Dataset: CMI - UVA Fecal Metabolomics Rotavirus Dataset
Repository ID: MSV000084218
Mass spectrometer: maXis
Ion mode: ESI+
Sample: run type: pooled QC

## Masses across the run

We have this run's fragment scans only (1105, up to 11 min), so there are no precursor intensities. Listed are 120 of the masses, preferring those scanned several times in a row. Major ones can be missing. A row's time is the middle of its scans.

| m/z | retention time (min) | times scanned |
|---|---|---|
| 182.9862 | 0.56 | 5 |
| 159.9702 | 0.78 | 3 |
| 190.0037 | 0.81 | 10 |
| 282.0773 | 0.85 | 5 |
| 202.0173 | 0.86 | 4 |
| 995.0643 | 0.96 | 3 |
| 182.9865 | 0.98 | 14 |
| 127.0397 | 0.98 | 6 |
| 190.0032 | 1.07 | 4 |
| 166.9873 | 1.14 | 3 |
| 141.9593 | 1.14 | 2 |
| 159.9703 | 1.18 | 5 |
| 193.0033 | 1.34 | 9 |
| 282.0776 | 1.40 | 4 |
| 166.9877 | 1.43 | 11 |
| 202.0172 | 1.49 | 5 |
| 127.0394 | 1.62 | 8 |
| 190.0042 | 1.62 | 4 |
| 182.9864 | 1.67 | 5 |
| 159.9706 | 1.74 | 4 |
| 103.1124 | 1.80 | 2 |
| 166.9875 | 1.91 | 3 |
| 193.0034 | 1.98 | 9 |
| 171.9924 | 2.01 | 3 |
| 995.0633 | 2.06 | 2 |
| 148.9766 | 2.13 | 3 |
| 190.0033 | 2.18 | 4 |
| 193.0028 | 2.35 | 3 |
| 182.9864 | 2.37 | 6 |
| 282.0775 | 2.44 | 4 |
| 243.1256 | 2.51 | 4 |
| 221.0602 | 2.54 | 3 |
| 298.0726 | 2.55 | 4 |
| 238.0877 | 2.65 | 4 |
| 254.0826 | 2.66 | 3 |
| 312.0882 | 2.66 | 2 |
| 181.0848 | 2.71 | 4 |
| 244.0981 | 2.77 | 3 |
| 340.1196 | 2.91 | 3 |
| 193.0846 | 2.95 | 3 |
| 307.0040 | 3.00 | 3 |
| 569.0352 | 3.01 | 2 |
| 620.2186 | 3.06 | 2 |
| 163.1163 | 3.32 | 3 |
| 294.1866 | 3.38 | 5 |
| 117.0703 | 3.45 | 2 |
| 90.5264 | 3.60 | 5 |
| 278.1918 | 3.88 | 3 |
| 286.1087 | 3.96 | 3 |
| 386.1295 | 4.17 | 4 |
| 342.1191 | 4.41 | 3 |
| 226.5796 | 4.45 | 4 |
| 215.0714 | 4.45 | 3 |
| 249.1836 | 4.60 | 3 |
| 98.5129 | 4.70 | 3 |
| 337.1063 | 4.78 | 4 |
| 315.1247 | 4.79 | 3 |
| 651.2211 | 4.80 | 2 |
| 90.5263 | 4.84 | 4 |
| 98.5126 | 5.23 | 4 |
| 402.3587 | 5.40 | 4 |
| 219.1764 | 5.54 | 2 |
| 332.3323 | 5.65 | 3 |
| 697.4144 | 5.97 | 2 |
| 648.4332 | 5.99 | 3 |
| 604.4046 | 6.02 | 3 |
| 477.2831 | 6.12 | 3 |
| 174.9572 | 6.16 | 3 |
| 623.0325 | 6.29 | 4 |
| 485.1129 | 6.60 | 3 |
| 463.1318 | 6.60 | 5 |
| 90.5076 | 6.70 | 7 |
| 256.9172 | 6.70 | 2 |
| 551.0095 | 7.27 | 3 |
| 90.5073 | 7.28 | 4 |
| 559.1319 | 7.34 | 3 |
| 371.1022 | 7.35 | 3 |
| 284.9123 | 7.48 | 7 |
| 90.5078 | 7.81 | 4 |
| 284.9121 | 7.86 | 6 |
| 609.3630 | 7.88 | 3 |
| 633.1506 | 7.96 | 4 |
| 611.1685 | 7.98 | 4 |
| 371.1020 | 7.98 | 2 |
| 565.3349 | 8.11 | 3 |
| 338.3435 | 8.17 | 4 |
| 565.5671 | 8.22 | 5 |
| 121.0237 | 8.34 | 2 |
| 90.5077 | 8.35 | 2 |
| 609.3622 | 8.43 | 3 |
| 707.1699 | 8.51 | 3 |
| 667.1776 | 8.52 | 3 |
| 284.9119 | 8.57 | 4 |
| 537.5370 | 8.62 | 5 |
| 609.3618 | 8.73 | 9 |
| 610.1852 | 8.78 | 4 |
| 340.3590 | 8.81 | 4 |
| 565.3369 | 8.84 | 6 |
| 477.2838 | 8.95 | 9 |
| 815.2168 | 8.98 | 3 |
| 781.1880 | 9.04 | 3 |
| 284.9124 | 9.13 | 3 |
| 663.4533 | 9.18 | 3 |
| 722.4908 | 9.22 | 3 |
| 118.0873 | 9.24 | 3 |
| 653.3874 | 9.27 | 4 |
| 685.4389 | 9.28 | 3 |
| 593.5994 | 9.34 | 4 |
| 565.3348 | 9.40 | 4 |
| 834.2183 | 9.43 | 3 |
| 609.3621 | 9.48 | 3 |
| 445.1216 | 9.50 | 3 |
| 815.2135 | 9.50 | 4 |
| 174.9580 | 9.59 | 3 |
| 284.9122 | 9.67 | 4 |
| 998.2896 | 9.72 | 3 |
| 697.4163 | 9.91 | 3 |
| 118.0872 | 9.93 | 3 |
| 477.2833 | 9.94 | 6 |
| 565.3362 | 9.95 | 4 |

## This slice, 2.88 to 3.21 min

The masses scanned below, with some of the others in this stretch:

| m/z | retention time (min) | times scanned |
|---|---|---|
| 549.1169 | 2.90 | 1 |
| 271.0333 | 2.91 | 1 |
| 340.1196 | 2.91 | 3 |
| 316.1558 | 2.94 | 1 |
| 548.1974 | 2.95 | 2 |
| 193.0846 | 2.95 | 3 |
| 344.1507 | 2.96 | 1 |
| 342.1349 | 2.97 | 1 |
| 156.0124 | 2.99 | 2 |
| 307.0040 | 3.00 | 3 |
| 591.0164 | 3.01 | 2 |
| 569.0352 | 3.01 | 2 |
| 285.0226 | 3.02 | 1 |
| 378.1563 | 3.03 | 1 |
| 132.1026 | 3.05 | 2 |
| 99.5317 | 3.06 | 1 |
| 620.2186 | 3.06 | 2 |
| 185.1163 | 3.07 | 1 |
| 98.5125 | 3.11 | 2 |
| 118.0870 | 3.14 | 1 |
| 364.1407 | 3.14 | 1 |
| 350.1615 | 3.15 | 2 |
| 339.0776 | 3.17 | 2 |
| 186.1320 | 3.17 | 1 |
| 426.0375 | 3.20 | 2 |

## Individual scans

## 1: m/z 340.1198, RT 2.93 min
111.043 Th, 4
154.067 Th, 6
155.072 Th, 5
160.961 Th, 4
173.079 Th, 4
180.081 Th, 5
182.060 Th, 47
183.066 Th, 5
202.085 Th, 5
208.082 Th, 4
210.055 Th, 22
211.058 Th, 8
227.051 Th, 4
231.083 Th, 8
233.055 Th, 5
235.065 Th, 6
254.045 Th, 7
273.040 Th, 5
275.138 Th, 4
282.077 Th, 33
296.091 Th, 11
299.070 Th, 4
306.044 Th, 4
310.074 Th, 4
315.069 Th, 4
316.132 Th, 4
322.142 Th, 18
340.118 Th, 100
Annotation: Peaks explained: 296.091 C17H14NO4+, 282.077 C16H12NO4+, 210.055 C13H8NO2+, 182.060 C12H8NO+. Tentative composition C19H18NO5+.

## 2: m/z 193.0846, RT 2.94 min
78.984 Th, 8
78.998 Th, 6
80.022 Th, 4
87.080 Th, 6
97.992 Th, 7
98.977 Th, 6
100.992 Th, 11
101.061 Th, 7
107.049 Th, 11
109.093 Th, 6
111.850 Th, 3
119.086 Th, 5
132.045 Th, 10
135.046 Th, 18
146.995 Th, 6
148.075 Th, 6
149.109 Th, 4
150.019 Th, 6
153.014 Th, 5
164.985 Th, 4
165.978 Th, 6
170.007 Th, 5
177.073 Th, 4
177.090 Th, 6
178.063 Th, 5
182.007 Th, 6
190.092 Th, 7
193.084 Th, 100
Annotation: Tentative composition C9H14NaO3+. This ion alone may not settle the call.

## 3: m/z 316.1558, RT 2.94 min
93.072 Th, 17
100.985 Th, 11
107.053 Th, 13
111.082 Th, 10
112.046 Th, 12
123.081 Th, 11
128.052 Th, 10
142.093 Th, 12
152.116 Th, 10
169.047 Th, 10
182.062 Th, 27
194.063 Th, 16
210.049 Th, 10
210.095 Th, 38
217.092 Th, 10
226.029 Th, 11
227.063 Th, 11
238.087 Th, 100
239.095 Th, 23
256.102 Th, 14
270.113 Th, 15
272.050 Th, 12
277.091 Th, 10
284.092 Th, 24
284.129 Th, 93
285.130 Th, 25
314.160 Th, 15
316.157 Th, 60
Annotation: Assigned ions: 284.129 C17H18NO3+, 238.087 C15H12NO2+. C18H22NO4+; most likely C18H21NO4 as [M+H]+. No structure assigned.

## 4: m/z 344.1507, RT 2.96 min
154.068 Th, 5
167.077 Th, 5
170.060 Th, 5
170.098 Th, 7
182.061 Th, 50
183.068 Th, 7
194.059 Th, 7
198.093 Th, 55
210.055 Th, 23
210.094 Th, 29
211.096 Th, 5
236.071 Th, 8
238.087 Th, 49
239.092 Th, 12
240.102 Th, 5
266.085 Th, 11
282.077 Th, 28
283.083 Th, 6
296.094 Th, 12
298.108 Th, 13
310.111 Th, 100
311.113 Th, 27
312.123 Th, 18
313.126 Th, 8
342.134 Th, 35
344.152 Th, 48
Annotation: Fragment formulas: 282.077 C16H12NO4+, 238.087 C15H12NO2+, 198.093 C13H12NO+, 182.061 C12H8NO+. C19H22NO5+; most likely C19H21NO5 as [M+H]+. No structure assigned.

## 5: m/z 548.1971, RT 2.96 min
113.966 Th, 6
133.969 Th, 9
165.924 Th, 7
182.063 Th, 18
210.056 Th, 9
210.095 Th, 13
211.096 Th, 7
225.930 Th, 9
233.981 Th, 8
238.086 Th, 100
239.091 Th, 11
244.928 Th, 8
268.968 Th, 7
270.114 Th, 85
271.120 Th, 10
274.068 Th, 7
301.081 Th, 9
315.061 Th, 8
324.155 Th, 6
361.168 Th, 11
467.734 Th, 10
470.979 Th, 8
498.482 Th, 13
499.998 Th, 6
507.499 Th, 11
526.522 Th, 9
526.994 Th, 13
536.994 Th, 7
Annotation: Candidate ion formulas, none certain: C27H34NO9S+ 0.44.

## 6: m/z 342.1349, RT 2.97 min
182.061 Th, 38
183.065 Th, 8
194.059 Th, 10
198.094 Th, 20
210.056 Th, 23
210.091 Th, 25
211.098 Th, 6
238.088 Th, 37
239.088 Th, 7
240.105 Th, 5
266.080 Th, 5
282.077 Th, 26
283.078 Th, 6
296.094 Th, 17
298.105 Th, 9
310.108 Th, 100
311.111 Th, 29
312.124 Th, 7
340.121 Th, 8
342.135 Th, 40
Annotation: Assigned ions: 310.108 C18H16NO4+, 238.088 C15H12NO2+, 182.061 C12H8NO+. C19H20NO5+; most likely C19H19NO5 as [M+H]+. No structure assigned.

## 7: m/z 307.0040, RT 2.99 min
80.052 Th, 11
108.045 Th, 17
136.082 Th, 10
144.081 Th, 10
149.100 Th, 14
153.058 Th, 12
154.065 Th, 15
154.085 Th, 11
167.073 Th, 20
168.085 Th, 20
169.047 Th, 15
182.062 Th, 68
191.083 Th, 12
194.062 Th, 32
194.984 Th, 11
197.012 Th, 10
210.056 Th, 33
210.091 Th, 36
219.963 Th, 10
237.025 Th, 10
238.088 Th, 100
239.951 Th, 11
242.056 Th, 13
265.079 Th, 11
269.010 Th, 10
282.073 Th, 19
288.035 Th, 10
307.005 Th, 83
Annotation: Composition C10H9ClN4NaO2S+; not identified further. This ion alone may not settle the call. Much of the strong signal is not assigned to this ion.

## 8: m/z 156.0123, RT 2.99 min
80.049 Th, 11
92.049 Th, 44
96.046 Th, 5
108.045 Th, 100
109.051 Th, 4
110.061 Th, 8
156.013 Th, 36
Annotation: Fragment formulas: 108.045 C6H6NO+, 92.049 C6H6N+, 80.049 C5H6N+. Likely Sulfanilic acid, Nc1ccc(S(=O)(=O)O)cc1 (C6H7NO3S, [M+H-H2O]+).
Ranked candidates for C6H7NO3S [M+H-H2O]+:
0.84 Sulfanilic acid, Nc1ccc(S(=O)(=O)O)cc1
0.16 none of these

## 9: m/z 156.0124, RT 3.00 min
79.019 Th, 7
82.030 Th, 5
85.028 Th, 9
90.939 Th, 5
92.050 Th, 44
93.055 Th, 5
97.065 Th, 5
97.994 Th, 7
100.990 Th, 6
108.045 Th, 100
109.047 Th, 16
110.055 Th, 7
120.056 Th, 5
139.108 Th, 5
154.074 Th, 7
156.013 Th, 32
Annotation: [M+H-H2O]+ of C6H7NO3S; best candidate, uncertain: Sulfanilic acid, Nc1ccc(S(=O)(=O)O)cc1. The call may need more than this one scan.
Ranked candidates for C6H7NO3S [M+H-H2O]+:
0.52 Sulfanilic acid, Nc1ccc(S(=O)(=O)O)cc1
0.48 none of these

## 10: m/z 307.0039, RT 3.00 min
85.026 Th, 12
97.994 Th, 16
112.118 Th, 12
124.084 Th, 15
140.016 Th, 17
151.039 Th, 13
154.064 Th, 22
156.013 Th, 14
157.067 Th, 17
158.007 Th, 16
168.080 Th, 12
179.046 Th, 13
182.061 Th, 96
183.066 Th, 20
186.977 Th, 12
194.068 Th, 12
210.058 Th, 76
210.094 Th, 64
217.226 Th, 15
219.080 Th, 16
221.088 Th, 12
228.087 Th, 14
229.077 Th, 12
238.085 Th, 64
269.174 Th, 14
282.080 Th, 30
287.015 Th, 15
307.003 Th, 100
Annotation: Composition C10H9ClN4NaO2S+; not identified further. This ion alone may not settle the call. Much of the strong signal is not assigned to this ion.

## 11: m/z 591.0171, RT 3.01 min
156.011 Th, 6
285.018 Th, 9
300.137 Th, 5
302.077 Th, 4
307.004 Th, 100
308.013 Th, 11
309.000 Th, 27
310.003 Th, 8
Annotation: Composition C20H18Cl2N8NaO4S2+; not identified further. A better scan would help confirm this.

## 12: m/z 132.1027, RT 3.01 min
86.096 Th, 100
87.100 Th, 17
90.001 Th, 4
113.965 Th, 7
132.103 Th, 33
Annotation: Tentatively Leucine, CC(C)CC(N)C(=O)O or a related isomer (C6H13NO2, [M+H]+). A better scan would help confirm this.

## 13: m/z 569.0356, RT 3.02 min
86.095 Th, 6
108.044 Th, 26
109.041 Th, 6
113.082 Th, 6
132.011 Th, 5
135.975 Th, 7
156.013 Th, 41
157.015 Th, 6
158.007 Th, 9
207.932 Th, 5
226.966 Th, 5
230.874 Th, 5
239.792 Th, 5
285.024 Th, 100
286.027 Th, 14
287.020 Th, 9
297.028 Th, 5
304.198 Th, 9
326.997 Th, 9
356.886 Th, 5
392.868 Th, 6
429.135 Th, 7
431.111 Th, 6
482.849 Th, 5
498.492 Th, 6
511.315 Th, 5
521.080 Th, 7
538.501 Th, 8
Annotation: Composition C20H19Cl2N8O4S2+; not identified further. A better scan would help confirm this.

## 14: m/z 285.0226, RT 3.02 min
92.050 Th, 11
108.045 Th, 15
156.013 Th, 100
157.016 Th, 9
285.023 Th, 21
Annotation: Assigned ions: 108.045 C6H6NO+, 92.050 C6H6N+. Best structure, with high confidence: Sulfachloropyridazine, Nc1ccc(S(=O)(=O)Nc2ccc(Cl)nn2)cc1 (C10H9ClN4O2S, [M+H]+).

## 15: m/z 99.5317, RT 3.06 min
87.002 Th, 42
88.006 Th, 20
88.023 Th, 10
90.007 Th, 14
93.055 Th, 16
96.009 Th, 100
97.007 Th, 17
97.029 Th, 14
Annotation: Unassigned.

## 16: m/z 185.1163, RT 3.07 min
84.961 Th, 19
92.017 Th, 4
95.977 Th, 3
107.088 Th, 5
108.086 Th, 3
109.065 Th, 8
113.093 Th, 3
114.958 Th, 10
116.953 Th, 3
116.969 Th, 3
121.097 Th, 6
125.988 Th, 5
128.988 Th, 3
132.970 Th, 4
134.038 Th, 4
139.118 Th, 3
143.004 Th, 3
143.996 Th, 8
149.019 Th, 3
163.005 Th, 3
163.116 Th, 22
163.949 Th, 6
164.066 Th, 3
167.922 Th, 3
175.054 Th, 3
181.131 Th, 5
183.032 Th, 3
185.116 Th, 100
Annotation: Not annotated.

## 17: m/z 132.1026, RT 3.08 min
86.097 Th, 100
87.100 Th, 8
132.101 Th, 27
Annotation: Tentatively Leucine, CC(C)CC(N)C(=O)O or a related isomer (C6H13NO2, [M+H]+). A better scan would help confirm this.

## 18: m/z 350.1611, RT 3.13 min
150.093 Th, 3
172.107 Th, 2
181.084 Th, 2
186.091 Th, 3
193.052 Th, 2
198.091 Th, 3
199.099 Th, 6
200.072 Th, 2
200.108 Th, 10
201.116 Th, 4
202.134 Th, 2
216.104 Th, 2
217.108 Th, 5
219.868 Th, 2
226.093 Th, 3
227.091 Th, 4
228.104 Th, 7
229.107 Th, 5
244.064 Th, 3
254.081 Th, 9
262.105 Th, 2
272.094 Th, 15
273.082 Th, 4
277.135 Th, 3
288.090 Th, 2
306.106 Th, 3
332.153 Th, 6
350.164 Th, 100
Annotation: No annotation.

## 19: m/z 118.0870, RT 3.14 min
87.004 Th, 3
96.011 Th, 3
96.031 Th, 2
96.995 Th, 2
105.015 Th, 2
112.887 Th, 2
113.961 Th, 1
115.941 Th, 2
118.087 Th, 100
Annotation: Tentative composition C5H12NO2+.

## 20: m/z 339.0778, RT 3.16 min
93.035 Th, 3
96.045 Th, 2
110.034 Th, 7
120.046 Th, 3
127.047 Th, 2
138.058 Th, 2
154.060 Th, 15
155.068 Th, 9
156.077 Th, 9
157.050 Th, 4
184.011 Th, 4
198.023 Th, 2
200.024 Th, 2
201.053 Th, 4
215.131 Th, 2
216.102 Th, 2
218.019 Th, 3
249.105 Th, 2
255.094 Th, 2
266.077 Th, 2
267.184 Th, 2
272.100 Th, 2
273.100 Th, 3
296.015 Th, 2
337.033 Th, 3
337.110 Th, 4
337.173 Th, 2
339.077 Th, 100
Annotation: Assigned product ions: 273.100 C13H13N4O3+, 266.077 C11H12N3O5+, 215.131 C12H15N4+, 156.077 C6H10N3O2+, 96.045 C5H6NO+, 93.035 C6H5O+. C13H15N4O5S+; most likely C13H14N4O5S as [M+H]+. No structure assigned.

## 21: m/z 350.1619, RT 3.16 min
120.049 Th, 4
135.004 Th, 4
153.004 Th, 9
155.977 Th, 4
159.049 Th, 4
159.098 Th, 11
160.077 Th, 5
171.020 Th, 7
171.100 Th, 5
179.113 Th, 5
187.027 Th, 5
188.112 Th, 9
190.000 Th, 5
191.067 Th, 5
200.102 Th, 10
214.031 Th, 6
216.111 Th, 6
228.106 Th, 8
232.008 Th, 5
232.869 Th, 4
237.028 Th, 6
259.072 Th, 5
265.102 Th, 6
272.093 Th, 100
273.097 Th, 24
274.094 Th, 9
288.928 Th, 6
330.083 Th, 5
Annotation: Assigned product ions: 272.093 C15H14NO4+, 160.077 C10H10NO+. Tentative composition C18H24NO6+.
Ranked candidates for C18H23NO6 [M+H]+:
0.38 CCOC(=O)C1(C#N)C(c2ccccc2)C(OC)(OC)C1(OC)OC
0.62 none of these

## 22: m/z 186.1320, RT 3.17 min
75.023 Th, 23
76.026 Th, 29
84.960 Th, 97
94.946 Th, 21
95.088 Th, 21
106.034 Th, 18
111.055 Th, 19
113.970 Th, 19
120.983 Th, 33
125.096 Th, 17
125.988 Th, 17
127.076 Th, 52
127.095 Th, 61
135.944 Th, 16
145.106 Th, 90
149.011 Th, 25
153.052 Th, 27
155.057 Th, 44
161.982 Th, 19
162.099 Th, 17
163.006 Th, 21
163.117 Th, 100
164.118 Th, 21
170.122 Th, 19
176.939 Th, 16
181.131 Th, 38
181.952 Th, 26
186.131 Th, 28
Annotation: No confident match or formula.

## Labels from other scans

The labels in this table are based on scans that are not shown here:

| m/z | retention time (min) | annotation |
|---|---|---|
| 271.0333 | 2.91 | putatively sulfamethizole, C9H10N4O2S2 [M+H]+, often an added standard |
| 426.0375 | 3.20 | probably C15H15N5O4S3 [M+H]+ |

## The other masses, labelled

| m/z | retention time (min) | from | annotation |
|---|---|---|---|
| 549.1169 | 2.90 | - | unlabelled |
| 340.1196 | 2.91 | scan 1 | tentatively C19H18NO5+ |
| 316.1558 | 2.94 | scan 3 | probably C18H21NO4 [M+H]+ |
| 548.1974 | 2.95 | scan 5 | unlabelled |
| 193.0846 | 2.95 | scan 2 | tentatively C9H14NaO3+ |
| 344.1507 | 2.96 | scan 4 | probably C19H21NO5 [M+H]+ |
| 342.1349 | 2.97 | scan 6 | probably C19H19NO5 [M+H]+ |
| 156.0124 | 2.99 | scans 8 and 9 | likely Sulfanilic acid, C6H7NO3S [M+H-H2O]+, usually a lab contaminant |
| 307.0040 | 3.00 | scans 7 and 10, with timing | probably [M+Na]+ of the molecule that gives 285.0226 (likely Sulfachloropyridazine), often an added standard |
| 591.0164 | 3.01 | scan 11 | probably C20H18Cl2N8NaO4S2+ |
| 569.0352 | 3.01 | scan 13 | probably C20H19Cl2N8O4S2+ |
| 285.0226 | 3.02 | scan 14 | likely Sulfachloropyridazine, C10H9ClN4O2S [M+H]+, often an added standard |
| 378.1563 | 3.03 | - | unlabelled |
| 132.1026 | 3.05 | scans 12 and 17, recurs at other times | tentatively Leucine or an isomer, C6H13NO2 [M+H]+ (perhaps background, or a peak's tail) |
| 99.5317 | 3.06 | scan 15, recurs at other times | unlabelled (perhaps background, or a peak's tail) |
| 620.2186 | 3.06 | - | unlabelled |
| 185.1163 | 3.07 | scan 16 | unlabelled |
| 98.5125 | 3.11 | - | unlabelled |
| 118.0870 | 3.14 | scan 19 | tentatively C5H12NO2+ |
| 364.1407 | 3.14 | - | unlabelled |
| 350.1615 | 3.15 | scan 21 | tentatively C18H24NO6+ |
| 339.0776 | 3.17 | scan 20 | probably C13H14N4O5S [M+H]+ |
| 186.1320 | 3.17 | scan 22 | unlabelled |

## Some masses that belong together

- At 3.02 min, 2 masses probably come from one molecule, likely Sulfachloropyridazine (C10H9ClN4O2S), often an added standard: 285.0226 [M+H]+ and 307.0040 [M+Na]+.